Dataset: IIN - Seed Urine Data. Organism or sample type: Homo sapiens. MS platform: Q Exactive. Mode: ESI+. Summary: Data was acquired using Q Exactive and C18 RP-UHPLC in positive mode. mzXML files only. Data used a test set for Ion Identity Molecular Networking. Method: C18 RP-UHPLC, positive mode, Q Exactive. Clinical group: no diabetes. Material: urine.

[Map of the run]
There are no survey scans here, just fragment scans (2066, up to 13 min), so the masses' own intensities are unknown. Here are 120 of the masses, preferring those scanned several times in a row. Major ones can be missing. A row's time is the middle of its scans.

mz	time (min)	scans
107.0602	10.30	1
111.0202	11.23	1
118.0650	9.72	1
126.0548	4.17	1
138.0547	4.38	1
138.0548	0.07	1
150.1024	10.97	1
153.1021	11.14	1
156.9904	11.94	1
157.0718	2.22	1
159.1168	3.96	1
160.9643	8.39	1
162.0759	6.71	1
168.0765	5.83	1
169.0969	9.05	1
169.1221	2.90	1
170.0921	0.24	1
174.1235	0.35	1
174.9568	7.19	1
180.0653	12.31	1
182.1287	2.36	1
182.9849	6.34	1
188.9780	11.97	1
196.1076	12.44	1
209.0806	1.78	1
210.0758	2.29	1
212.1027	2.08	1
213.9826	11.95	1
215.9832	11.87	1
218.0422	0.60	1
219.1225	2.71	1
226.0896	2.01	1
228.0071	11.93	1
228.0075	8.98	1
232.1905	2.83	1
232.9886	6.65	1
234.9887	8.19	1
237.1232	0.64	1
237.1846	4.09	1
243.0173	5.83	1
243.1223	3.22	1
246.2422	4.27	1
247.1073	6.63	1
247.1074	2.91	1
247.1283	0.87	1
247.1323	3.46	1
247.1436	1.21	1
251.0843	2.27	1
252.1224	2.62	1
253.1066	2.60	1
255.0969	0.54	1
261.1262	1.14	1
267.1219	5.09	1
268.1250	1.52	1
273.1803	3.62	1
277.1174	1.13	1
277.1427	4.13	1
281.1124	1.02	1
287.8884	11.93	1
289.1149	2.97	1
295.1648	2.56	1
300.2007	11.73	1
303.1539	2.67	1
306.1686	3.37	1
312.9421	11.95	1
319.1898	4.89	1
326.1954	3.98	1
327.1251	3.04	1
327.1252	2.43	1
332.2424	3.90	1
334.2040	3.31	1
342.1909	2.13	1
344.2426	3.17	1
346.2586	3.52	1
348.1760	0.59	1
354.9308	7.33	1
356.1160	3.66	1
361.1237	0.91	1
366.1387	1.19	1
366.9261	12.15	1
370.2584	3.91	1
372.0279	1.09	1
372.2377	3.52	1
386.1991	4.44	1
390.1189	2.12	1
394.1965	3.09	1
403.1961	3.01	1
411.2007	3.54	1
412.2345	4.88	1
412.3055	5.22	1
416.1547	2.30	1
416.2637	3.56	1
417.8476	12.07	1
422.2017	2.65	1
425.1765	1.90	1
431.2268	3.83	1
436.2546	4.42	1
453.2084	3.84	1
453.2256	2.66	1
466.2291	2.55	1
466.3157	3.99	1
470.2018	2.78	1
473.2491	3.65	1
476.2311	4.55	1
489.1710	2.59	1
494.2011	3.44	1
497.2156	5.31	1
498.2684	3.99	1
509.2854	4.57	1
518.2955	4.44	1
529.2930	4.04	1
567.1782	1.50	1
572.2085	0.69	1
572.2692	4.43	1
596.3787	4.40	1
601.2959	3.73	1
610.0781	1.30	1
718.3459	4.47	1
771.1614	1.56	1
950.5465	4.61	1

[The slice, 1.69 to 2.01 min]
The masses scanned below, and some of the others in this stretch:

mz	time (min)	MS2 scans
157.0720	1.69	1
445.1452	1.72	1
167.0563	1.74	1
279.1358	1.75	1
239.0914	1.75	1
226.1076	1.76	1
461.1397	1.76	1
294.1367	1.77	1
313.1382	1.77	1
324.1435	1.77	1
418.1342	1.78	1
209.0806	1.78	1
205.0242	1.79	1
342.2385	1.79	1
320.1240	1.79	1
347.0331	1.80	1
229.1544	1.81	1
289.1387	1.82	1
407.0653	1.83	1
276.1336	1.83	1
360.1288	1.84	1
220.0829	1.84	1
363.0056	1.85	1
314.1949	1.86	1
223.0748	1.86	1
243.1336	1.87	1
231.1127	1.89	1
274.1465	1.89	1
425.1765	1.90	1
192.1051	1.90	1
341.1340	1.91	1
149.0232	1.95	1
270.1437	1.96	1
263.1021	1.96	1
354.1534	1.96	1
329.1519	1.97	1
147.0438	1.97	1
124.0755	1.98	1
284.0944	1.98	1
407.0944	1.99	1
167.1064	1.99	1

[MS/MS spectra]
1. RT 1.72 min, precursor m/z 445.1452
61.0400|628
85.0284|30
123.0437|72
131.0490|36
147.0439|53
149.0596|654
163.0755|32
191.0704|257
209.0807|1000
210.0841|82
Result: Formula candidates: C18H25N2O11+ 0.79. If right, neutral C18H24N2O11, [M+H]+. Under C18H25N2O11+: peaks explained: 209.0807 C11H13O4+, 191.0704 C11H11O3+, 149.0596 C9H9O2+, 147.0439 C9H7O2+, 123.0437 C7H7O2+.

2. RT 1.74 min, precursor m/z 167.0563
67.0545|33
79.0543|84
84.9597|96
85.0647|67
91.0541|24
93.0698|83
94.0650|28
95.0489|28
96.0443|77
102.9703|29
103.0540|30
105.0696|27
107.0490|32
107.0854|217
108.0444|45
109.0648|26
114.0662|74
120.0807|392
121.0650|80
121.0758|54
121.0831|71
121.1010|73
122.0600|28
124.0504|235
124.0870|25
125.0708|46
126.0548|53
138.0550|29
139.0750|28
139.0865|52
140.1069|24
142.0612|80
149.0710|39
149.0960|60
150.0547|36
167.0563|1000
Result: Likely formula C6H6N4O2 ([M+H]+, ion C6H7N4O2+).

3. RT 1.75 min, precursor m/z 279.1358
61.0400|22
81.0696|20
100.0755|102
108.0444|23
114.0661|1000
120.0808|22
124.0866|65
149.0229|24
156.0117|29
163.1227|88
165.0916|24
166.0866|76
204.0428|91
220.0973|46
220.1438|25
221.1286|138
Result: Low-mass fragments fit 166.0866 C9H12NO2+, 163.1227 C10H15N2+, 124.0866 C6H10N3+, 100.0755 C5H10NO+.

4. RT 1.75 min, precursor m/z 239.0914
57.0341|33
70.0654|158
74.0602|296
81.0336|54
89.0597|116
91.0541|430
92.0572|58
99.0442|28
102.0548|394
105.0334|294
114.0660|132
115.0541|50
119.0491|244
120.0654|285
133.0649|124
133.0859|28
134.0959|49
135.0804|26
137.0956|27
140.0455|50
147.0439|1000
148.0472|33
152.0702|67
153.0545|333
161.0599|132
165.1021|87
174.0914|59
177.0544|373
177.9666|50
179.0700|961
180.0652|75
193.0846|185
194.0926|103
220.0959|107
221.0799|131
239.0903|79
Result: Losses from the precursor: H2O to 221.0799, C2H4O2 to 179.0700. Low-mass fragments fit 165.1021 C9H13N2O+, 153.0545 C8H9O3+, 120.0654 C4H10NO3+, 115.0541 C9H7+, 114.0660 C4H8N3O+, 102.0548 C4H8NO2+, 91.0541 C7H7+, 89.0597 C4H9O2+, 81.0336 C5H5O+, 74.0602 C3H8NO+, 70.0654 C4H8N+. Commonly read as 91.0541 (benzyl or tropylium), 70.0654 (proline immonium), though other structures fit.

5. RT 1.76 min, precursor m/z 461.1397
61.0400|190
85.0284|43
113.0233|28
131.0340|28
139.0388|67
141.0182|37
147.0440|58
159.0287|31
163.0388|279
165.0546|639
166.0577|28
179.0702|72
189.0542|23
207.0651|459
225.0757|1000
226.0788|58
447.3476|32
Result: Formula candidates: C18H25N2O12+ 0.86. If right, neutral C18H24N2O12, [M+H]+. Under C18H25N2O12+: assigned product ions: 225.0757 C11H13O5+, 207.0651 C11H11O4+, 179.0702 C10H11O3+, 165.0546 C9H9O3+, 163.0388 C9H7O3+, 147.0440 C9H7O2+, 139.0388 C7H7O3+, 85.0284 C4H5O2+.

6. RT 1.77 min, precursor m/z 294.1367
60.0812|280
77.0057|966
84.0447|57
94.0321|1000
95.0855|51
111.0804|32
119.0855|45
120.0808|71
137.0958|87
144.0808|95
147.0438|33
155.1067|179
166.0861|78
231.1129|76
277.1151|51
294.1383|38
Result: Likely formula C12H23NO5S ([M+H]+, ion C12H24NO5S+). This scan alone may not settle the call.
Annotated peaks:
  m/z 60.0812 C3H10N+
  m/z 77.0057 C2H5OS+
  m/z 84.0447 C4H6NO+
  m/z 94.0321 C2H8NOS+
  m/z 95.0855 C7H11+
  m/z 119.0855 C9H11+
  m/z 120.0808 C8H10N+
  m/z 137.0958 C9H13O+
  m/z 144.0808 C10H10N+
  m/z 155.1067 C9H15O2+
  m/z 166.0861 C9H12NO2+
  m/z 294.1383 precursor

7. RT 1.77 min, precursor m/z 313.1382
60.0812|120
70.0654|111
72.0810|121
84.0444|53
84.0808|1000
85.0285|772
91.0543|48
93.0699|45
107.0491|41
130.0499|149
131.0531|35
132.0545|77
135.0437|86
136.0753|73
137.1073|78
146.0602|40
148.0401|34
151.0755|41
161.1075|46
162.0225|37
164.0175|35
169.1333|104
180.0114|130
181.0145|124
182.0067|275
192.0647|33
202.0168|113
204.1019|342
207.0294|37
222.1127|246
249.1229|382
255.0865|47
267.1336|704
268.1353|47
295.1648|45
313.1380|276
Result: Tentative composition C14H21N2O6+. This scan alone may not settle the call.
Annotated peaks:
  m/z 60.0812 C3H10N+
  m/z 70.0654 C4H8N+
  m/z 72.0810 C4H10N+
  m/z 84.0444 C4H6NO+
  m/z 84.0808 C5H10N+
  m/z 85.0285 C4H5O2+
  m/z 91.0543 C7H7+
  m/z 93.0699 C7H9+
  m/z 107.0491 C7H7O+
  m/z 130.0499 C5H8NO3+
  m/z 135.0437 C8H7O2+
  m/z 136.0753 C8H10NO+
  m/z 137.1073 C8H13N2+
  m/z 151.0755 C9H11O2+
  m/z 161.1075 C10H13N2+
  m/z 169.1333 C9H17N2O+
  m/z 204.1019 C12H14NO2+
  m/z 222.1127 C12H16NO3+ (C2H5NO3 lost)
  m/z 249.1229 C13H17N2O3+ (CH2O2 + H2O lost)
  m/z 255.0865 C12H15O6+ (C2H6N2 lost)
  m/z 267.1336 C13H19N2O4+ (CH2O2 lost)
  m/z 313.1380 precursor

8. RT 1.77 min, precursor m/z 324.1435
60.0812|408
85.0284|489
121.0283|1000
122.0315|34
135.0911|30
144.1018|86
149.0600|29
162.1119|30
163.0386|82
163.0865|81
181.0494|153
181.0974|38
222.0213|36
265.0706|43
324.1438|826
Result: Tentative composition C16H22NO6+.
Annotated peaks:
  m/z 60.0812 C3H10N+
  m/z 85.0284 C4H5O2+
  m/z 121.0283 C7H5O2+
  m/z 144.1018 C7H14NO2+
  m/z 163.0386 C9H7O3+
  m/z 181.0494 C9H9O4+
  m/z 265.0706 C13H13O6+ (C3H9N lost)
  m/z 324.1438 precursor

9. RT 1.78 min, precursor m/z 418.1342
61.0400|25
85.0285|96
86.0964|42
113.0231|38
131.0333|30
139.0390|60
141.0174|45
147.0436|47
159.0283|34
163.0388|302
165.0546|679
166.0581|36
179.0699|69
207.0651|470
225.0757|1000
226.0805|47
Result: Likely formula C17H20O11 ([M+NH4]+, ion C17H24NO11+).
Annotated peaks:
  m/z 85.0285 C4H5O2+
  m/z 139.0390 C7H7O3+
  m/z 141.0174 C6H5O4+
  m/z 147.0436 C9H7O2+
  m/z 163.0388 C9H7O3+
  m/z 165.0546 C9H9O3+
  m/z 179.0699 C10H11O3+
  m/z 207.0651 C11H11O4+
  m/z 225.0757 C11H13O5+

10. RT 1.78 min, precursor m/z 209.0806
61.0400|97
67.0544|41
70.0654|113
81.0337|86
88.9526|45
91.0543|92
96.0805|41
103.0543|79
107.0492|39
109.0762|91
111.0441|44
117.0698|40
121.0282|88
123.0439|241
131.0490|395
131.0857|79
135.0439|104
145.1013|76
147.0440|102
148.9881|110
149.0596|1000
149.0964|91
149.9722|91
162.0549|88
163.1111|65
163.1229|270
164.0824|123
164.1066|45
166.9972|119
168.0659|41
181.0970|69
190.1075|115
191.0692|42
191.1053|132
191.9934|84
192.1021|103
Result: Losses from the precursor: C2H4O2 to 149.0596. Low-mass fragments fit 149.0964 C10H13O+, 131.0857 C10H11+, 123.0439 C7H7O2+, 103.0543 C8H7+, 91.0543 C7H7+, 81.0337 C5H5O+, 70.0654 C4H8N+.

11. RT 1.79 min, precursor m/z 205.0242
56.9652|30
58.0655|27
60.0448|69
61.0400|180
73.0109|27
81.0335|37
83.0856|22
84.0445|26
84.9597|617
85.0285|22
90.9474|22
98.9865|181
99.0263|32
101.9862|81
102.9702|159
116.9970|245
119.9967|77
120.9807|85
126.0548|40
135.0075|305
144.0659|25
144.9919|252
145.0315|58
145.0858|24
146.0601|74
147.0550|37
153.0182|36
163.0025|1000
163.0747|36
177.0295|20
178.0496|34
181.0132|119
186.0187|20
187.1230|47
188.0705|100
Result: Likely calcium adduct ion: CaC3H9N4O4+.

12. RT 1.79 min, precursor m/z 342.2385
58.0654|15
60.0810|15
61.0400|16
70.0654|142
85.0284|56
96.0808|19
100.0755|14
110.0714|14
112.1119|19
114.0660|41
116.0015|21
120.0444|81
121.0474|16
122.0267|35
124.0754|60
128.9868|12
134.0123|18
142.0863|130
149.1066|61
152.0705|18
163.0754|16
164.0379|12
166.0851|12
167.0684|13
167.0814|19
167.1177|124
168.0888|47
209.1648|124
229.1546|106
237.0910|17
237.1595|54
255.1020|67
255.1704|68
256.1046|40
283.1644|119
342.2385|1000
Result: Formula candidates: C17H32N3O4+ 0.40. Losses from the precursor: C3H9N to 283.1644. Low-mass fragments fit 167.1177 C9H15N2O+, 167.0814 C8H11N2O2+, 152.0705 C8H10NO2+, 149.1066 C9H13N2+, 142.0863 C7H12NO2+, 124.0754 C7H10NO+, 114.0660 C4H8N3O+, 112.1119 C7H14N+, 110.0714 C5H8N3+, 100.0755 C5H10NO+, 96.0808 C6H10N+, 85.0284 C4H5O2+, 70.0654 C4H8N+, 60.0810 C3H10N+, 58.0654 C3H8N+. Commonly read as 85.0284 (the acylcarnitine marker), 70.0654 (proline immonium), though other structures fit.

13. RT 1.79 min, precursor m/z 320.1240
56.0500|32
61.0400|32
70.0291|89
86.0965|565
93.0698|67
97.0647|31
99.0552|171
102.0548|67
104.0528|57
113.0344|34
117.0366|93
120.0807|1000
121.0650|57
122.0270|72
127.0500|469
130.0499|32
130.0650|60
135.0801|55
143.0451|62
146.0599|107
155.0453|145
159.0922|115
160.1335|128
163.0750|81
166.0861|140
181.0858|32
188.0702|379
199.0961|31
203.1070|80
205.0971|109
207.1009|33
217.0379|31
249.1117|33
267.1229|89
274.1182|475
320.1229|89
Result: Likely formula C15H17N3O5 ([M+H]+, ion C15H18N3O5+).
Annotated peaks:
  m/z 70.0291 C3H4NO+
  m/z 86.0965 C5H12N+
  m/z 93.0698 C7H9+
  m/z 99.0552 C4H7N2O+
  m/z 102.0548 C4H8NO2+
  m/z 120.0807 C8H10N+
  m/z 121.0650 C8H9O+
  m/z 127.0500 C5H7N2O2+
  m/z 130.0650 C9H8N+
  m/z 135.0801 C9H11O+
  m/z 143.0451 C5H7N2O3+
  m/z 146.0599 C9H8NO+
  m/z 155.0453 C6H7N2O3+
  m/z 159.0922 C10H11N2+
  m/z 163.0750 C10H11O2+
  m/z 166.0861 C9H12NO2+
  m/z 188.0702 C11H10NO2+
  m/z 203.1070 C13H15O2+
  m/z 205.0971 C11H13N2O2+
  m/z 274.1182 C14H16N3O3+ (CH2O2 lost)
  m/z 320.1229 precursor

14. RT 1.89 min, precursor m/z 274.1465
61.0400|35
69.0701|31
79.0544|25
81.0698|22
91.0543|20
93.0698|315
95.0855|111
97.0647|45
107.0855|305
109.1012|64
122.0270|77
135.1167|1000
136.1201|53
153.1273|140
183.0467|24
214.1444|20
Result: The ion is C13H24NO3S+.
Annotated peaks:
  m/z 93.0698 C7H9+
  m/z 95.0855 C7H11+
  m/z 97.0647 C6H9O+
  m/z 107.0855 C8H11+
  m/z 109.1012 C8H13+
  m/z 122.0270 C3H8NO2S+
  m/z 135.1167 C10H15+
  m/z 153.1273 C10H17O+

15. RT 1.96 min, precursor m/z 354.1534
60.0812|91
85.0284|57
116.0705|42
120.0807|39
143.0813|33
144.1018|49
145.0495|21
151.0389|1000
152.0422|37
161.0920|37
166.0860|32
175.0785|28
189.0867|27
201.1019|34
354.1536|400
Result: The ion is C17H24NO7+.
Annotated peaks:
  m/z 60.0812 C3H10N+
  m/z 85.0284 C4H5O2+
  m/z 116.0705 C5H10NO2+
  m/z 144.1018 C7H14NO2+
  m/z 151.0389 C8H7O3+
  m/z 354.1536 precursor

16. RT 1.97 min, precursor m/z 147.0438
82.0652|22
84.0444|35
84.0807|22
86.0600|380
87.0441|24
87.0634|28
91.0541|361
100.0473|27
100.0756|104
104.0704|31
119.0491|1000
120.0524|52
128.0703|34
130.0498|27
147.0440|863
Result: The ion is C9H7O2+.
Annotated peaks:
  m/z 91.0541 C7H7+ (C2O2 lost)
  m/z 119.0491 C8H7O+ (CO lost)
  m/z 147.0440 precursor

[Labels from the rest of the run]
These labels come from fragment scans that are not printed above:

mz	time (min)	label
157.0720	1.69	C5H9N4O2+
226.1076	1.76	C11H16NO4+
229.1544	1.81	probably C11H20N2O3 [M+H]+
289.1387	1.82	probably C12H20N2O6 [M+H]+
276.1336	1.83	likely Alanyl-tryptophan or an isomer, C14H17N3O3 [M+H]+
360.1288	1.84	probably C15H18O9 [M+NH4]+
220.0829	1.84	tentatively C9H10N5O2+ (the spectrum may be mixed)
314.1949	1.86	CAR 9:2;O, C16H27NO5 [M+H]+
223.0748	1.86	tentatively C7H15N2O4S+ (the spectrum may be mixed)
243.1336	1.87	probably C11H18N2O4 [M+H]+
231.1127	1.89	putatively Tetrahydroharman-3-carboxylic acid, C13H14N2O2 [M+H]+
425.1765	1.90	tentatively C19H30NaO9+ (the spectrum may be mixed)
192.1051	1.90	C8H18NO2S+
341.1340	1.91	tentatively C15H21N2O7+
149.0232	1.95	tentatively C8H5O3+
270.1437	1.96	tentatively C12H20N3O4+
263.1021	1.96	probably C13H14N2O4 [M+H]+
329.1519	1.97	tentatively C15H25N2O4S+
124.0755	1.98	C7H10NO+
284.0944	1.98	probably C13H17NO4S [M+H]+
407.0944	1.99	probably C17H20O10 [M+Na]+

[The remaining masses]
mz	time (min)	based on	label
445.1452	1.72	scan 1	no label
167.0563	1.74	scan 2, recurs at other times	probably C6H6N4O2 [M+H]+ (perhaps background, or a peak's tail)
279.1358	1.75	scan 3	no label
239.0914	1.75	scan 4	no label
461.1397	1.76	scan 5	no label
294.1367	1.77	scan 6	probably C12H23NO5S [M+H]+
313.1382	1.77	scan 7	tentatively C14H21N2O6+
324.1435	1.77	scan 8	tentatively C16H22NO6+
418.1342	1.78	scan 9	probably C17H20O11 [M+NH4]+
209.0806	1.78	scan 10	no label
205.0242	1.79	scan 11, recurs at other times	probably a calcium adduct ion (perhaps background, or a peak's tail)
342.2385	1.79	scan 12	no label
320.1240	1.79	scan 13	probably C15H17N3O5 [M+H]+
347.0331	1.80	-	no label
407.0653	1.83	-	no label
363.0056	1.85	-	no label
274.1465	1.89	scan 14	C13H24NO3S+
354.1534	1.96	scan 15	C17H24NO7+
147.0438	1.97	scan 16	C9H7O2+
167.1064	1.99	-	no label